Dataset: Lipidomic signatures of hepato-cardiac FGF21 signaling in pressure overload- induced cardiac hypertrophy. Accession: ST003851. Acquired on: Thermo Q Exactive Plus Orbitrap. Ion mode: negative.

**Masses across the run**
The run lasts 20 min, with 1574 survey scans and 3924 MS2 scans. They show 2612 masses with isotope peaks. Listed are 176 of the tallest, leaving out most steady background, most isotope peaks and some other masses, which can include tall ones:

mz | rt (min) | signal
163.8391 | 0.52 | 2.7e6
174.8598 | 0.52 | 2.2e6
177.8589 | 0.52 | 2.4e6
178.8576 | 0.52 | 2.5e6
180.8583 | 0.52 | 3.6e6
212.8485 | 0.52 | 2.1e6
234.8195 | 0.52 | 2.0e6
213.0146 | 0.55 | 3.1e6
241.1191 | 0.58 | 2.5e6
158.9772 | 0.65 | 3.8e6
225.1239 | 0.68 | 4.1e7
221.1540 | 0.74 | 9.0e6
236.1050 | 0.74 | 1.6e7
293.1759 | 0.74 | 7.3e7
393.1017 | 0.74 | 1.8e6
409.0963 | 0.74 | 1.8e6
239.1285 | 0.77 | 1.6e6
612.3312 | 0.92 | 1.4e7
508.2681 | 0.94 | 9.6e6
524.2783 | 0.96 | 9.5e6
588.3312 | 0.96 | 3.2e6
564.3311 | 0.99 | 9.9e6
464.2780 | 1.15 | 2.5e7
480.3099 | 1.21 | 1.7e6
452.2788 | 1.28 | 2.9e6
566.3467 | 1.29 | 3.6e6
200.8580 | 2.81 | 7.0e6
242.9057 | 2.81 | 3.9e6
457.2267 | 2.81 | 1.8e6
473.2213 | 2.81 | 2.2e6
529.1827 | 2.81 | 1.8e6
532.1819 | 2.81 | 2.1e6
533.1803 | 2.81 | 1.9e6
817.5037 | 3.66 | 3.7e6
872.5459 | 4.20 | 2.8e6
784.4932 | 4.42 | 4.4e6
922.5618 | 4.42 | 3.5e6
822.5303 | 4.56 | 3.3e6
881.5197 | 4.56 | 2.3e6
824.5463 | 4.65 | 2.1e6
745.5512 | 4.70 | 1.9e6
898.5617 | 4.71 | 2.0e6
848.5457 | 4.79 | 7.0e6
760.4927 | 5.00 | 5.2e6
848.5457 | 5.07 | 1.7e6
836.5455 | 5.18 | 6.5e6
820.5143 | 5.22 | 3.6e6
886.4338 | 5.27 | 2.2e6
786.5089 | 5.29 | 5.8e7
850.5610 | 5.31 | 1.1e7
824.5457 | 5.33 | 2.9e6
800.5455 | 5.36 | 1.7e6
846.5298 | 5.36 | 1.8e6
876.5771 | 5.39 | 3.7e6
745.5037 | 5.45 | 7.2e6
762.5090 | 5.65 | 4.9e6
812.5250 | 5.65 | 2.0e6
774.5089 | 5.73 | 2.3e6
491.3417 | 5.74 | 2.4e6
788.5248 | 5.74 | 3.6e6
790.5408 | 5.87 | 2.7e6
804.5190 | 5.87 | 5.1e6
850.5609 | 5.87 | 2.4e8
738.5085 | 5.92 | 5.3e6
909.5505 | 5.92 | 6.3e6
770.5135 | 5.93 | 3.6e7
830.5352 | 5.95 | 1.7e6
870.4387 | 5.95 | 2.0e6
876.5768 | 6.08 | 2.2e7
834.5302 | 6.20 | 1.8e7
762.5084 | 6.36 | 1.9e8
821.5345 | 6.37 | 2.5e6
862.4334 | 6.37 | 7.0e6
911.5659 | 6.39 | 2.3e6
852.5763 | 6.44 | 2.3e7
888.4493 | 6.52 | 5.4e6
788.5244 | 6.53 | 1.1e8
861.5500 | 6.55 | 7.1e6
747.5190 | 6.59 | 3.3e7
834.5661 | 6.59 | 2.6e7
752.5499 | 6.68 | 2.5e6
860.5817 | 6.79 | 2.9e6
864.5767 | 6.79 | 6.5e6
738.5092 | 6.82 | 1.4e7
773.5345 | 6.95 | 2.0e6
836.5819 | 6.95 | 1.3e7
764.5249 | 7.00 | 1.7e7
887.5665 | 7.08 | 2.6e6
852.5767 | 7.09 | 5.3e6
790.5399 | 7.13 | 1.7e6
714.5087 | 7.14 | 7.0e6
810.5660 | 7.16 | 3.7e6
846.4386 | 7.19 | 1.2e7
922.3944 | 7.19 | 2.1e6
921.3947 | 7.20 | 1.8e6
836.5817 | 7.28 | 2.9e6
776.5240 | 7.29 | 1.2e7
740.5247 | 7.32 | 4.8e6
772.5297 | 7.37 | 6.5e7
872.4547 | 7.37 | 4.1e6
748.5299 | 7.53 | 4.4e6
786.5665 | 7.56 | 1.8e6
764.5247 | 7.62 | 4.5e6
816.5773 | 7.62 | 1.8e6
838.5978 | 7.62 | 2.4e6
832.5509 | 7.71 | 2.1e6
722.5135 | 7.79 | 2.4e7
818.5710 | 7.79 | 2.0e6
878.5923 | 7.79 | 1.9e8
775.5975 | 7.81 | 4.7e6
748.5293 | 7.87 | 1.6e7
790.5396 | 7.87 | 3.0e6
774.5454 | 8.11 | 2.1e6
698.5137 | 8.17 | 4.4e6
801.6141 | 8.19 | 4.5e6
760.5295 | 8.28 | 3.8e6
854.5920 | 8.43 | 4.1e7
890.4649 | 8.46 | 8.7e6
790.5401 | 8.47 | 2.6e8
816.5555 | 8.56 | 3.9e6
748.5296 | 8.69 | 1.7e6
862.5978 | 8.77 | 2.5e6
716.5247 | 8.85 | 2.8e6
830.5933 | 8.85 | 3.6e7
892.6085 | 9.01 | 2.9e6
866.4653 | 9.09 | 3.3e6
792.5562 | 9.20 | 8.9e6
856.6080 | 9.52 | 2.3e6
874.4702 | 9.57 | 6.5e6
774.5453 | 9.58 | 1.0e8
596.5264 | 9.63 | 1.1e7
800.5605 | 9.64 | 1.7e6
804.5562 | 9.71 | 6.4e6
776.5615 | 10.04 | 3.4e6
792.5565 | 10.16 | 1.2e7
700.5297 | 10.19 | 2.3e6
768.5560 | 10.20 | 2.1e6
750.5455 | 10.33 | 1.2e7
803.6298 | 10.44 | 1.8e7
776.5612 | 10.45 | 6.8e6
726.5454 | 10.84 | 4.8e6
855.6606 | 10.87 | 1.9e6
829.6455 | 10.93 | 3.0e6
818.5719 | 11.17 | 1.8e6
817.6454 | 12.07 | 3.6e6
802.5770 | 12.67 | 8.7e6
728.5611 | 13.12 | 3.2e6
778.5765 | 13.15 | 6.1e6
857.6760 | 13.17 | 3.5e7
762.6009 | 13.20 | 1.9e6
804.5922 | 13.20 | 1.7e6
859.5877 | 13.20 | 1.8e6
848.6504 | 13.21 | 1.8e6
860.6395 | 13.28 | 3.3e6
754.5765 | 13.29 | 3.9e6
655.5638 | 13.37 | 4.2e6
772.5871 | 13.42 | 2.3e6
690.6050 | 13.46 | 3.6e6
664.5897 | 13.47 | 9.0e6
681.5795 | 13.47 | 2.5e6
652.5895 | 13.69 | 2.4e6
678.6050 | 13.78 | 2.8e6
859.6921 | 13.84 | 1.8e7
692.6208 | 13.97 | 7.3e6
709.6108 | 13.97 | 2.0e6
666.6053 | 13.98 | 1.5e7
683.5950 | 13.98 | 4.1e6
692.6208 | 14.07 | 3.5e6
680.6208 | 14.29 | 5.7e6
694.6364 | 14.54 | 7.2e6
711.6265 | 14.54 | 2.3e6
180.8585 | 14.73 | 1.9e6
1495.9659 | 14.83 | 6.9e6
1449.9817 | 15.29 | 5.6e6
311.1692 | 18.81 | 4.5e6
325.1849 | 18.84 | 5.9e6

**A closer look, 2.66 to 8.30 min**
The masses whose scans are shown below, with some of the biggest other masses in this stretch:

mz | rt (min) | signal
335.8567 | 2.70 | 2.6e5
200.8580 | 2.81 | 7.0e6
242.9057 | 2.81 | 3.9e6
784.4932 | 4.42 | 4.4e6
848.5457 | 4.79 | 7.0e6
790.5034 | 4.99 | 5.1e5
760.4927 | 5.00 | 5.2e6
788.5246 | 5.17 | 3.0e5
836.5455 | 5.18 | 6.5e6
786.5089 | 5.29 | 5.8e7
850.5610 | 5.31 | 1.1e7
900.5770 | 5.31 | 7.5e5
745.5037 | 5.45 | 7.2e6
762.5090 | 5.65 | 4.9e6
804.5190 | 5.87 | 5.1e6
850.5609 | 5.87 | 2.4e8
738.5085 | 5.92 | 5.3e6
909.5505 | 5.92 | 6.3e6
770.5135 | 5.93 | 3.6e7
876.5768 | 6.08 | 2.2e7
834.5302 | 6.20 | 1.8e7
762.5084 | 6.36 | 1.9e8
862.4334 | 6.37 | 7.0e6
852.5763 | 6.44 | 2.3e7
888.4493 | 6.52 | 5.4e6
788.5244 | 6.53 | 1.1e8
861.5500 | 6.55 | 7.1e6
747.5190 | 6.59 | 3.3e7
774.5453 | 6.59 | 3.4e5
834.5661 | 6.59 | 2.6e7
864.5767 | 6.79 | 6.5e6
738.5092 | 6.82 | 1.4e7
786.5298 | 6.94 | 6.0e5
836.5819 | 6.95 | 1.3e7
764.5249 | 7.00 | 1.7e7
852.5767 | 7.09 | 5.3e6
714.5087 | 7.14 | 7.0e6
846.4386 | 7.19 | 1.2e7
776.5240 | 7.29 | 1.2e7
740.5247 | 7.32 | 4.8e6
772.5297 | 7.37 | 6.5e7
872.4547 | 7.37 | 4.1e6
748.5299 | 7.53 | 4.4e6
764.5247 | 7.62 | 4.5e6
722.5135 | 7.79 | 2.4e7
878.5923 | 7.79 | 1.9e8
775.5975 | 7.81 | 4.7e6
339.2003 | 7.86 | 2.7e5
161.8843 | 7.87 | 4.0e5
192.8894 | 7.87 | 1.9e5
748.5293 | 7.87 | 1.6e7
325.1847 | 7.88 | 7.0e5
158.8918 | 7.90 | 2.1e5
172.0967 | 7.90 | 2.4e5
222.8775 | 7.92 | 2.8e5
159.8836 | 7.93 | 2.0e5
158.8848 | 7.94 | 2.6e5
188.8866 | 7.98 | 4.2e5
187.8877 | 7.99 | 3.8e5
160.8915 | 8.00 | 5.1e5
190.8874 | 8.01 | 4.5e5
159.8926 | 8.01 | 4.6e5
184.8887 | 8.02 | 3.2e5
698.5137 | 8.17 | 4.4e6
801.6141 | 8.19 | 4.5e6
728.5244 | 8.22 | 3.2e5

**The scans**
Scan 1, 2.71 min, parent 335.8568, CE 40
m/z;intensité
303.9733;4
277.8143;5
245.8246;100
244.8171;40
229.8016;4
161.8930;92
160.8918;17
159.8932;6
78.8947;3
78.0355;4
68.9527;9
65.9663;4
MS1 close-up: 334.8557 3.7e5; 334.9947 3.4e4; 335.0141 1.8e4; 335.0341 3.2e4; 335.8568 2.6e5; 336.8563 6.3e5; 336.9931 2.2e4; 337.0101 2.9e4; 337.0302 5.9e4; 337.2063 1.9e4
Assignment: Likely inorganic or metal-containing ion. Confidence 0.80.

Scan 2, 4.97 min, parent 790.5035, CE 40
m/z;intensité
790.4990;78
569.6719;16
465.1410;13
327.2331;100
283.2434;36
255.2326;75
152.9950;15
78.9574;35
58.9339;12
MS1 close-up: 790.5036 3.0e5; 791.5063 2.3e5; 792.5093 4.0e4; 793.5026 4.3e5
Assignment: Likely formula C44H74NO9P ([M-H]-, ion C44H73NO9P-). Confidence 0.84. Likely class: Glycerophospholipids.
Peaks: 152.9950 C3H6O5P-; 255.2326 C16H31O2-; 283.2434 C21H31-; 327.2331 C22H31O2-; 790.4990 precursor
Structure candidates for C44H74NO9P [M-H]-, most likely first: 0.09 CCC=CCC=CCC=CCC=CCC=CCC=CCCC(=O)OC(COC(=O)CCCCCCCCCCCCCCC)COP(=O)(O)OCCNC=O (in silico); 0.03 CCC=CCC=CCC=CCC=CCC=CCC=CCCC(=O)OCC(COP(=O)(O)OCCNC(=O)CCCCCCCCCCCCC)OC(=O)CC; 0.88 other

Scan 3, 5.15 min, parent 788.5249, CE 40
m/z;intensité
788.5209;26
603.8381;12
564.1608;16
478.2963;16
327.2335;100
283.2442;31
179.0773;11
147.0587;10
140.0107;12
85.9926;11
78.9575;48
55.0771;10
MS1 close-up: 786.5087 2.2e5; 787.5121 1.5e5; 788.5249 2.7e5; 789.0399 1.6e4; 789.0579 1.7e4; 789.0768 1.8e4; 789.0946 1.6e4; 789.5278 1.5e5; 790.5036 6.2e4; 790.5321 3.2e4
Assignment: Likely the lipid PE 40:7 (C45H76NO8P, [M-H]-). Confidence 0.82.
Peaks: 140.0107 C6H4O4-•; 327.2335 C22H31O2-; 478.2963 C30H40NO4-; 788.5209 precursor

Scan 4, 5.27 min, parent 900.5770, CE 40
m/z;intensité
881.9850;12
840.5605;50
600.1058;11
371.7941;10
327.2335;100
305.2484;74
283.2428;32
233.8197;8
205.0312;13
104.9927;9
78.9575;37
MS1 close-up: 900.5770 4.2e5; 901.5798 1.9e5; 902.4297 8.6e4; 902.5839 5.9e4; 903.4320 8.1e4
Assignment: Likely formula C50H82NO8P ([M+HCOO]-, ion C51H83NO10P-). Confidence 0.96. Likely class: Glycerophospholipids.
Peaks: 283.2428 C21H31-; 305.2484 C20H33O2-; 327.2335 C22H31O2-

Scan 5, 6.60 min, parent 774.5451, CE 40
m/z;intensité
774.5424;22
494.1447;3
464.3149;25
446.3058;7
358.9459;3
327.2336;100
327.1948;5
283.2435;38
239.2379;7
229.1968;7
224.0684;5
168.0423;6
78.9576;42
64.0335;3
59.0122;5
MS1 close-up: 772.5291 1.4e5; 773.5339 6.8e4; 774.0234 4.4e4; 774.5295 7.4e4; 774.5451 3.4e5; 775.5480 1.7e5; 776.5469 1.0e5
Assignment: A weak lead: PE O-40:7, C45H78NO7P, [M-H]-. Confidence 0.57.
Peaks: 168.0423 C4H11NO4P-; 224.0684 C7H15NO5P-; 229.1968 C17H25-; 239.2379 C16H31O-; 283.2435 C21H31-; 327.1948 C14H32O6P-; 327.2336 C22H31O2-; 464.3149 C23H47NO6P-; 774.5424 precursor

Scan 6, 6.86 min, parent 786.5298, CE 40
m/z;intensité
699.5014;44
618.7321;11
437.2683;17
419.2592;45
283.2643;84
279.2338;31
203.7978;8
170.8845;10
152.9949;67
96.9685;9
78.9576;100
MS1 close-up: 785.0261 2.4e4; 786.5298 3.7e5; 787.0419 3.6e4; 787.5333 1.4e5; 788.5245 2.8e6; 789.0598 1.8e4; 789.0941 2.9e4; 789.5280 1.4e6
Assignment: The ion is C42H77NO10P-. Confidence 1.00.
Peaks: 152.9949 C3H6O5P-; 283.2643 C18H35O2-; 419.2592 C28H35O3-; 437.2683 C21H42O7P-

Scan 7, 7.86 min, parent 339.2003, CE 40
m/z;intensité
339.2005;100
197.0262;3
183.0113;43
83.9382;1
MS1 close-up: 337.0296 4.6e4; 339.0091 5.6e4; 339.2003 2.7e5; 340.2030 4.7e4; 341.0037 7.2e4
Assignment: Ion formula probably C19H31O3S-. Confidence 0.64.
Peaks: 183.0113 C8H7O3S-; 339.2005 precursor
Structure candidates for C19H32O3S [M-H]-, most likely first: 0.11 4-tridecan-3-ylbenzenesulfonic acid, CCCCCCCCCCC(CC)c1ccc(S(=O)(=O)O)cc1; 0.03 4-(5-methyldodecan-3-yl)benzenesulfonic acid, CCCCCCCC(C)CC(CC)c1ccc(S(=O)(=O)O)cc1; 0.86 other

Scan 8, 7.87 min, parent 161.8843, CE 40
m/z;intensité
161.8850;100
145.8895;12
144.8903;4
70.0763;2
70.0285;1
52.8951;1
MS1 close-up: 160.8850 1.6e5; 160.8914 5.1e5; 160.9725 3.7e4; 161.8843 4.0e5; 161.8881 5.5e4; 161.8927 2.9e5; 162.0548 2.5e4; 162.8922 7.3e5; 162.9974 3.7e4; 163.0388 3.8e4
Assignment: Likely inorganic or metal-containing ion. Confidence 0.65.

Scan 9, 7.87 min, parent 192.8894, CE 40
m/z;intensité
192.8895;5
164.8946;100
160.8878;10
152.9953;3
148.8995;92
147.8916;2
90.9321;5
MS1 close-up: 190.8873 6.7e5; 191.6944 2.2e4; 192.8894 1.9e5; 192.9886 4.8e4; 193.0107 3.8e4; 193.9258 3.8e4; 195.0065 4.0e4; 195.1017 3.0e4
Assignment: Likely inorganic or metal-containing ion. Confidence 0.80.

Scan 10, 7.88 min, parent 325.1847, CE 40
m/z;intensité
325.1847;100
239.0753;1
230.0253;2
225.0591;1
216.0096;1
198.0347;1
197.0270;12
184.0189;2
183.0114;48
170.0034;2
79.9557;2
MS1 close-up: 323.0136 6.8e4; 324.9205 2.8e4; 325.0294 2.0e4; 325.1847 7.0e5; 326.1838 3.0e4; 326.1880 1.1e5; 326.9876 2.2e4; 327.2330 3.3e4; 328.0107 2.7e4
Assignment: [M-H]- of C18H30O3S; a weak lead is 4-dodecan-6-ylbenzenesulfonic acid, CCCCCCC(CCCCC)c1ccc(S(=O)(=O)O)cc1 or something close to it. Confidence 0.52. Likely class: Benzene and substituted derivatives.
Peaks: 183.0114 C8H7O3S-; 197.0270 C9H9O3S-; 325.1847 precursor

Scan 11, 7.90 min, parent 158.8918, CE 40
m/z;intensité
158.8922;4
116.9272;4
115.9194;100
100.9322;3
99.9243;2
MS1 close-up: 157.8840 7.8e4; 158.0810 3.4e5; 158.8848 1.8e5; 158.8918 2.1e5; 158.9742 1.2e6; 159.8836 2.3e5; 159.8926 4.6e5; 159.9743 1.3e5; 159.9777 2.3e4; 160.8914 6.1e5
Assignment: Likely inorganic or metal-containing ion. Confidence 0.80. The spectrum may be mixed.

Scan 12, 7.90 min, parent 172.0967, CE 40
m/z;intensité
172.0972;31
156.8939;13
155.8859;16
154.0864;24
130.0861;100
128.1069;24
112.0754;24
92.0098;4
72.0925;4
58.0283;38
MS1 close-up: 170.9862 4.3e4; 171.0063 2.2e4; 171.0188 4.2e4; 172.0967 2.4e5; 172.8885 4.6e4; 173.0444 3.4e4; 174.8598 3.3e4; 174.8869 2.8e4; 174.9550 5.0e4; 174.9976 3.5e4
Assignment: The ion is C8H14NO3-.

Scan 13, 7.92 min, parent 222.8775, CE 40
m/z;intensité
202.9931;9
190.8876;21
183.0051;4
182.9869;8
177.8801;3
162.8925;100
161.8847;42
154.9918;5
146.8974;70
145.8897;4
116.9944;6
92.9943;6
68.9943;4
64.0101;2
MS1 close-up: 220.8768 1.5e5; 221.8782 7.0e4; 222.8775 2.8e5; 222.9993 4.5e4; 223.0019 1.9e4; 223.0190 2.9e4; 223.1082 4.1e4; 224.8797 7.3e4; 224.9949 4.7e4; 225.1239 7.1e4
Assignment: Likely inorganic or metal-containing ion. Confidence 0.80.

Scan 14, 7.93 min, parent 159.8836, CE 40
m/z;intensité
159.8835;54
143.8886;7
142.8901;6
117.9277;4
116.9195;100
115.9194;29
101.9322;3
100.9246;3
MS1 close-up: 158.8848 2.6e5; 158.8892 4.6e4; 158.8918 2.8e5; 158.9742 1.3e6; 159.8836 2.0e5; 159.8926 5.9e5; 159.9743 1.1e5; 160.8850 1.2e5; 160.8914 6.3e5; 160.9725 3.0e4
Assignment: Likely inorganic or metal-containing ion. Confidence 0.80. The spectrum may be mixed.

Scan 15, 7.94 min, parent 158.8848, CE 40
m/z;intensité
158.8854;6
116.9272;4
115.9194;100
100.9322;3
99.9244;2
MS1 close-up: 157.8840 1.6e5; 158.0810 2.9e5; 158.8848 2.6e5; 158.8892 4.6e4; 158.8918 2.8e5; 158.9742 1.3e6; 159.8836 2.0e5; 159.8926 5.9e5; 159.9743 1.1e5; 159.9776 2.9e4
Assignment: Likely inorganic or metal-containing ion. Confidence 0.80. The spectrum may be mixed.

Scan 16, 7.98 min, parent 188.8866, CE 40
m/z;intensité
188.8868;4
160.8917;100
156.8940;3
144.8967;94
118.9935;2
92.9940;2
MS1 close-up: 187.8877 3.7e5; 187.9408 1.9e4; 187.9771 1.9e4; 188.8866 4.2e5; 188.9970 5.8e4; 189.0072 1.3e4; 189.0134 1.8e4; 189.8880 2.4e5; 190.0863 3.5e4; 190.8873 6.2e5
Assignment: Likely inorganic or metal-containing ion. Confidence 0.80.

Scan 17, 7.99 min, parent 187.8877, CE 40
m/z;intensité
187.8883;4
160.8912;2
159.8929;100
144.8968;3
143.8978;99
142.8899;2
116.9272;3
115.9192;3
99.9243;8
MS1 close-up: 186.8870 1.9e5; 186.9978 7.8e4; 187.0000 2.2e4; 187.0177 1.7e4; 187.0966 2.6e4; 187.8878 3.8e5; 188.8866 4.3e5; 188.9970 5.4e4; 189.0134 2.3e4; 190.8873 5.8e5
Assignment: Likely inorganic or metal-containing ion. Confidence 0.80.

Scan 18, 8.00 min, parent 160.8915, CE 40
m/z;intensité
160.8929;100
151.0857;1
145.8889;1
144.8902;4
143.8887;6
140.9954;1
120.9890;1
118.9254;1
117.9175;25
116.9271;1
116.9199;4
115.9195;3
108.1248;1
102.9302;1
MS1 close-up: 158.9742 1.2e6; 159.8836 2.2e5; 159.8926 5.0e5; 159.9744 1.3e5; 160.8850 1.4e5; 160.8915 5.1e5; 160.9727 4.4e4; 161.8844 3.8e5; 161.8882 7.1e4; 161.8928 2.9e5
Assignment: Likely inorganic or metal-containing ion. Confidence 0.80.

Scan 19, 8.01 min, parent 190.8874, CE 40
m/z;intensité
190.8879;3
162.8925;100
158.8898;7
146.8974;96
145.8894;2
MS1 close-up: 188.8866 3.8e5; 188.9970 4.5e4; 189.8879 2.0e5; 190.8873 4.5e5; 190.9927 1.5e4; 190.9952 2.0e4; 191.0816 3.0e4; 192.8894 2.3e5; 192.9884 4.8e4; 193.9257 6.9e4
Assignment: Likely inorganic or metal-containing ion. Confidence 0.80.

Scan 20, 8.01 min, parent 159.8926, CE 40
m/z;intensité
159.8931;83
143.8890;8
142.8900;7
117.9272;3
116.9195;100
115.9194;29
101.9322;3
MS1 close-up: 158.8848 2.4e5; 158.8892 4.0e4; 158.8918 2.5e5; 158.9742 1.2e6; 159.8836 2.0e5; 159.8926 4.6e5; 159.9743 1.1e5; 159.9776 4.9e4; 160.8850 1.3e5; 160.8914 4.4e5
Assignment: Likely inorganic or metal-containing ion. Confidence 0.80.

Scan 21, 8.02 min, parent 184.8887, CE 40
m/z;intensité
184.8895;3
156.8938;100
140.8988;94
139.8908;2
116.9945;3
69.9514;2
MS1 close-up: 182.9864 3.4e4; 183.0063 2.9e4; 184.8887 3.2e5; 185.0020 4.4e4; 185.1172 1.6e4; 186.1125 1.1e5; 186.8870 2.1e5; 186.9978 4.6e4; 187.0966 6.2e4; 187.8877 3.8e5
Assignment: Likely inorganic or metal-containing ion. Confidence 0.80.

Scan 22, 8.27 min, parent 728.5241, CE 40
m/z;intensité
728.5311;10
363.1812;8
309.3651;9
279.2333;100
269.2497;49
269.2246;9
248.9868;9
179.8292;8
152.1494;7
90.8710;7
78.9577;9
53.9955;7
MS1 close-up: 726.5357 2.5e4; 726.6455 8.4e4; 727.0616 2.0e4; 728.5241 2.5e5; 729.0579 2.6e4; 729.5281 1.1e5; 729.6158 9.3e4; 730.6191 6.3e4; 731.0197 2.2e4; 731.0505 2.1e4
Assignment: Likely formula C40H76NO8P ([M-H]-, ion C40H75NO8P-). Confidence 0.93. Likely class: Glycerophospholipids. This scan alone may not settle the call.
Peaks: 279.2333 C18H31O2-; 728.5311 precursor

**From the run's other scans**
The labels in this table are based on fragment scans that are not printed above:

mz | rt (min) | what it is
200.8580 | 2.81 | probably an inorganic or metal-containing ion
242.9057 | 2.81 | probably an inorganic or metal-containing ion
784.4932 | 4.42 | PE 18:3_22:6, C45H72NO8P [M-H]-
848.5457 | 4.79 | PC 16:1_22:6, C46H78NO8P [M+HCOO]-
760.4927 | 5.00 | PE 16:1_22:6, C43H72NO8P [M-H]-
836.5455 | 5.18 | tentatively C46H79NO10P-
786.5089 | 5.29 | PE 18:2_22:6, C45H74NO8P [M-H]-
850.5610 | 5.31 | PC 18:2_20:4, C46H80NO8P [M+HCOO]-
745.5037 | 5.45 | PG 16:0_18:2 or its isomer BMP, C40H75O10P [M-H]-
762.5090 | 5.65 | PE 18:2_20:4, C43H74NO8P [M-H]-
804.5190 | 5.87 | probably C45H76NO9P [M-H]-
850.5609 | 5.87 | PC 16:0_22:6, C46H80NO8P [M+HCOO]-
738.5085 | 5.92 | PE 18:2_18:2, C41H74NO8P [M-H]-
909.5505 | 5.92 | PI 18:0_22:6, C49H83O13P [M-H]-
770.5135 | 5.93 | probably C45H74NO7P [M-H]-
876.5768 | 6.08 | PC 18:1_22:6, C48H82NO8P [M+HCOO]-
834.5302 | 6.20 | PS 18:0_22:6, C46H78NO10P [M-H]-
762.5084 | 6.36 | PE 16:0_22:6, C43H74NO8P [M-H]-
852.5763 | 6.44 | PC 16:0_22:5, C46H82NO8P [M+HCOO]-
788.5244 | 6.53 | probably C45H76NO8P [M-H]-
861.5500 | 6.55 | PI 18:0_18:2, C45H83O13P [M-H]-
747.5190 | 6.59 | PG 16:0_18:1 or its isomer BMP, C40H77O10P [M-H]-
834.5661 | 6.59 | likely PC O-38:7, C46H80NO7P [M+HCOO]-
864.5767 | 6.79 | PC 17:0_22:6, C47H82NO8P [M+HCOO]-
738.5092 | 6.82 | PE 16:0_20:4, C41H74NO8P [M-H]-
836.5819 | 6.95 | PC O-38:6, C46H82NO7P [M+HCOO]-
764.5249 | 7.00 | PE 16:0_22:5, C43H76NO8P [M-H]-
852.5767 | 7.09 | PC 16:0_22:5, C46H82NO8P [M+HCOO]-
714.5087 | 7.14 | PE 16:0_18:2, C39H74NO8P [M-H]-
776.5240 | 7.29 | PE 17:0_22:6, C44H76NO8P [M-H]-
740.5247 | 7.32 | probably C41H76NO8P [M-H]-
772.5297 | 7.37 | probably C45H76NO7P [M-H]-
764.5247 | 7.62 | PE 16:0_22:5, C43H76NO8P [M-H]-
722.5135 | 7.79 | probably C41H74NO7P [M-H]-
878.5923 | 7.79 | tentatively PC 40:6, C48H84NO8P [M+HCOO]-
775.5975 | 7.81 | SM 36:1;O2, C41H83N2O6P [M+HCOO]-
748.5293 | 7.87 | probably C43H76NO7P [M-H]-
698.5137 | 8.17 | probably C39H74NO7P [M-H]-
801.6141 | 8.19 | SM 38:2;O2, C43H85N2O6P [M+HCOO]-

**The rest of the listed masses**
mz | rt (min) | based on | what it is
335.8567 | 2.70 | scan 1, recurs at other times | probably an inorganic or metal-containing ion (perhaps background, or a peak's tail)
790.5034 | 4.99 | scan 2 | probably C44H74NO9P [M-H]-
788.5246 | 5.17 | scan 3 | likely PE 40:7, C45H76NO8P [M-H]-
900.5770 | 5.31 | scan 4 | probably C50H82NO8P [M+HCOO]-
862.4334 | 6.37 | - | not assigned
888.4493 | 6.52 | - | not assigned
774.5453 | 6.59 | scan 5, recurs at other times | tentatively PE O-40:7, C45H78NO7P [M-H]- (perhaps background, or a peak's tail)
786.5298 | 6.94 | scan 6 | C42H77NO10P-
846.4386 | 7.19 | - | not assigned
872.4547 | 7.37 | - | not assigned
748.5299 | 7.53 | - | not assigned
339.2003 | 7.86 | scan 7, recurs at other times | tentatively C19H31O3S- (perhaps background, or a peak's tail)
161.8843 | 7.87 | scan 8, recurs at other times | probably an inorganic or metal-containing ion (perhaps background, or a peak's tail)
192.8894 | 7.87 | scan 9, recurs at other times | probably an inorganic or metal-containing ion (perhaps background, or a peak's tail)
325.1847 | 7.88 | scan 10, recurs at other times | tentatively 4-dodecan-6-ylbenzenesulfonic acid or an isomer, C18H30O3S [M-H]-, usually a lab contaminant (perhaps background, or a peak's tail)
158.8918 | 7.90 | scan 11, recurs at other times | probably an inorganic or metal-containing ion (perhaps background, or a peak's tail)
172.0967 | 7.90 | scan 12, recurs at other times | probably C8H14NO3- (perhaps background, or a peak's tail)
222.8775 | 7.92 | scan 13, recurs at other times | probably an inorganic or metal-containing ion (perhaps background, or a peak's tail)
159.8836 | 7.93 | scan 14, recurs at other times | probably an inorganic or metal-containing ion (perhaps background, or a peak's tail)
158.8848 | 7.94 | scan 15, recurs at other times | probably an inorganic or metal-containing ion (perhaps background, or a peak's tail)
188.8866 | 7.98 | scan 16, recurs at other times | probably an inorganic or metal-containing ion (perhaps background, or a peak's tail)
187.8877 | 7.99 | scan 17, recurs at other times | probably an inorganic or metal-containing ion (perhaps background, or a peak's tail)
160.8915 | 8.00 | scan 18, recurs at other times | probably an inorganic or metal-containing ion (perhaps background, or a peak's tail)
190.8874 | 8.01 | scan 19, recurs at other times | probably an inorganic or metal-containing ion (perhaps background, or a peak's tail)
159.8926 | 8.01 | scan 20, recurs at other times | probably an inorganic or metal-containing ion (perhaps background, or a peak's tail)
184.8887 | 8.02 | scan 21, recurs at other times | probably an inorganic or metal-containing ion (perhaps background, or a peak's tail)
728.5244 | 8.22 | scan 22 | probably C40H76NO8P [M-H]-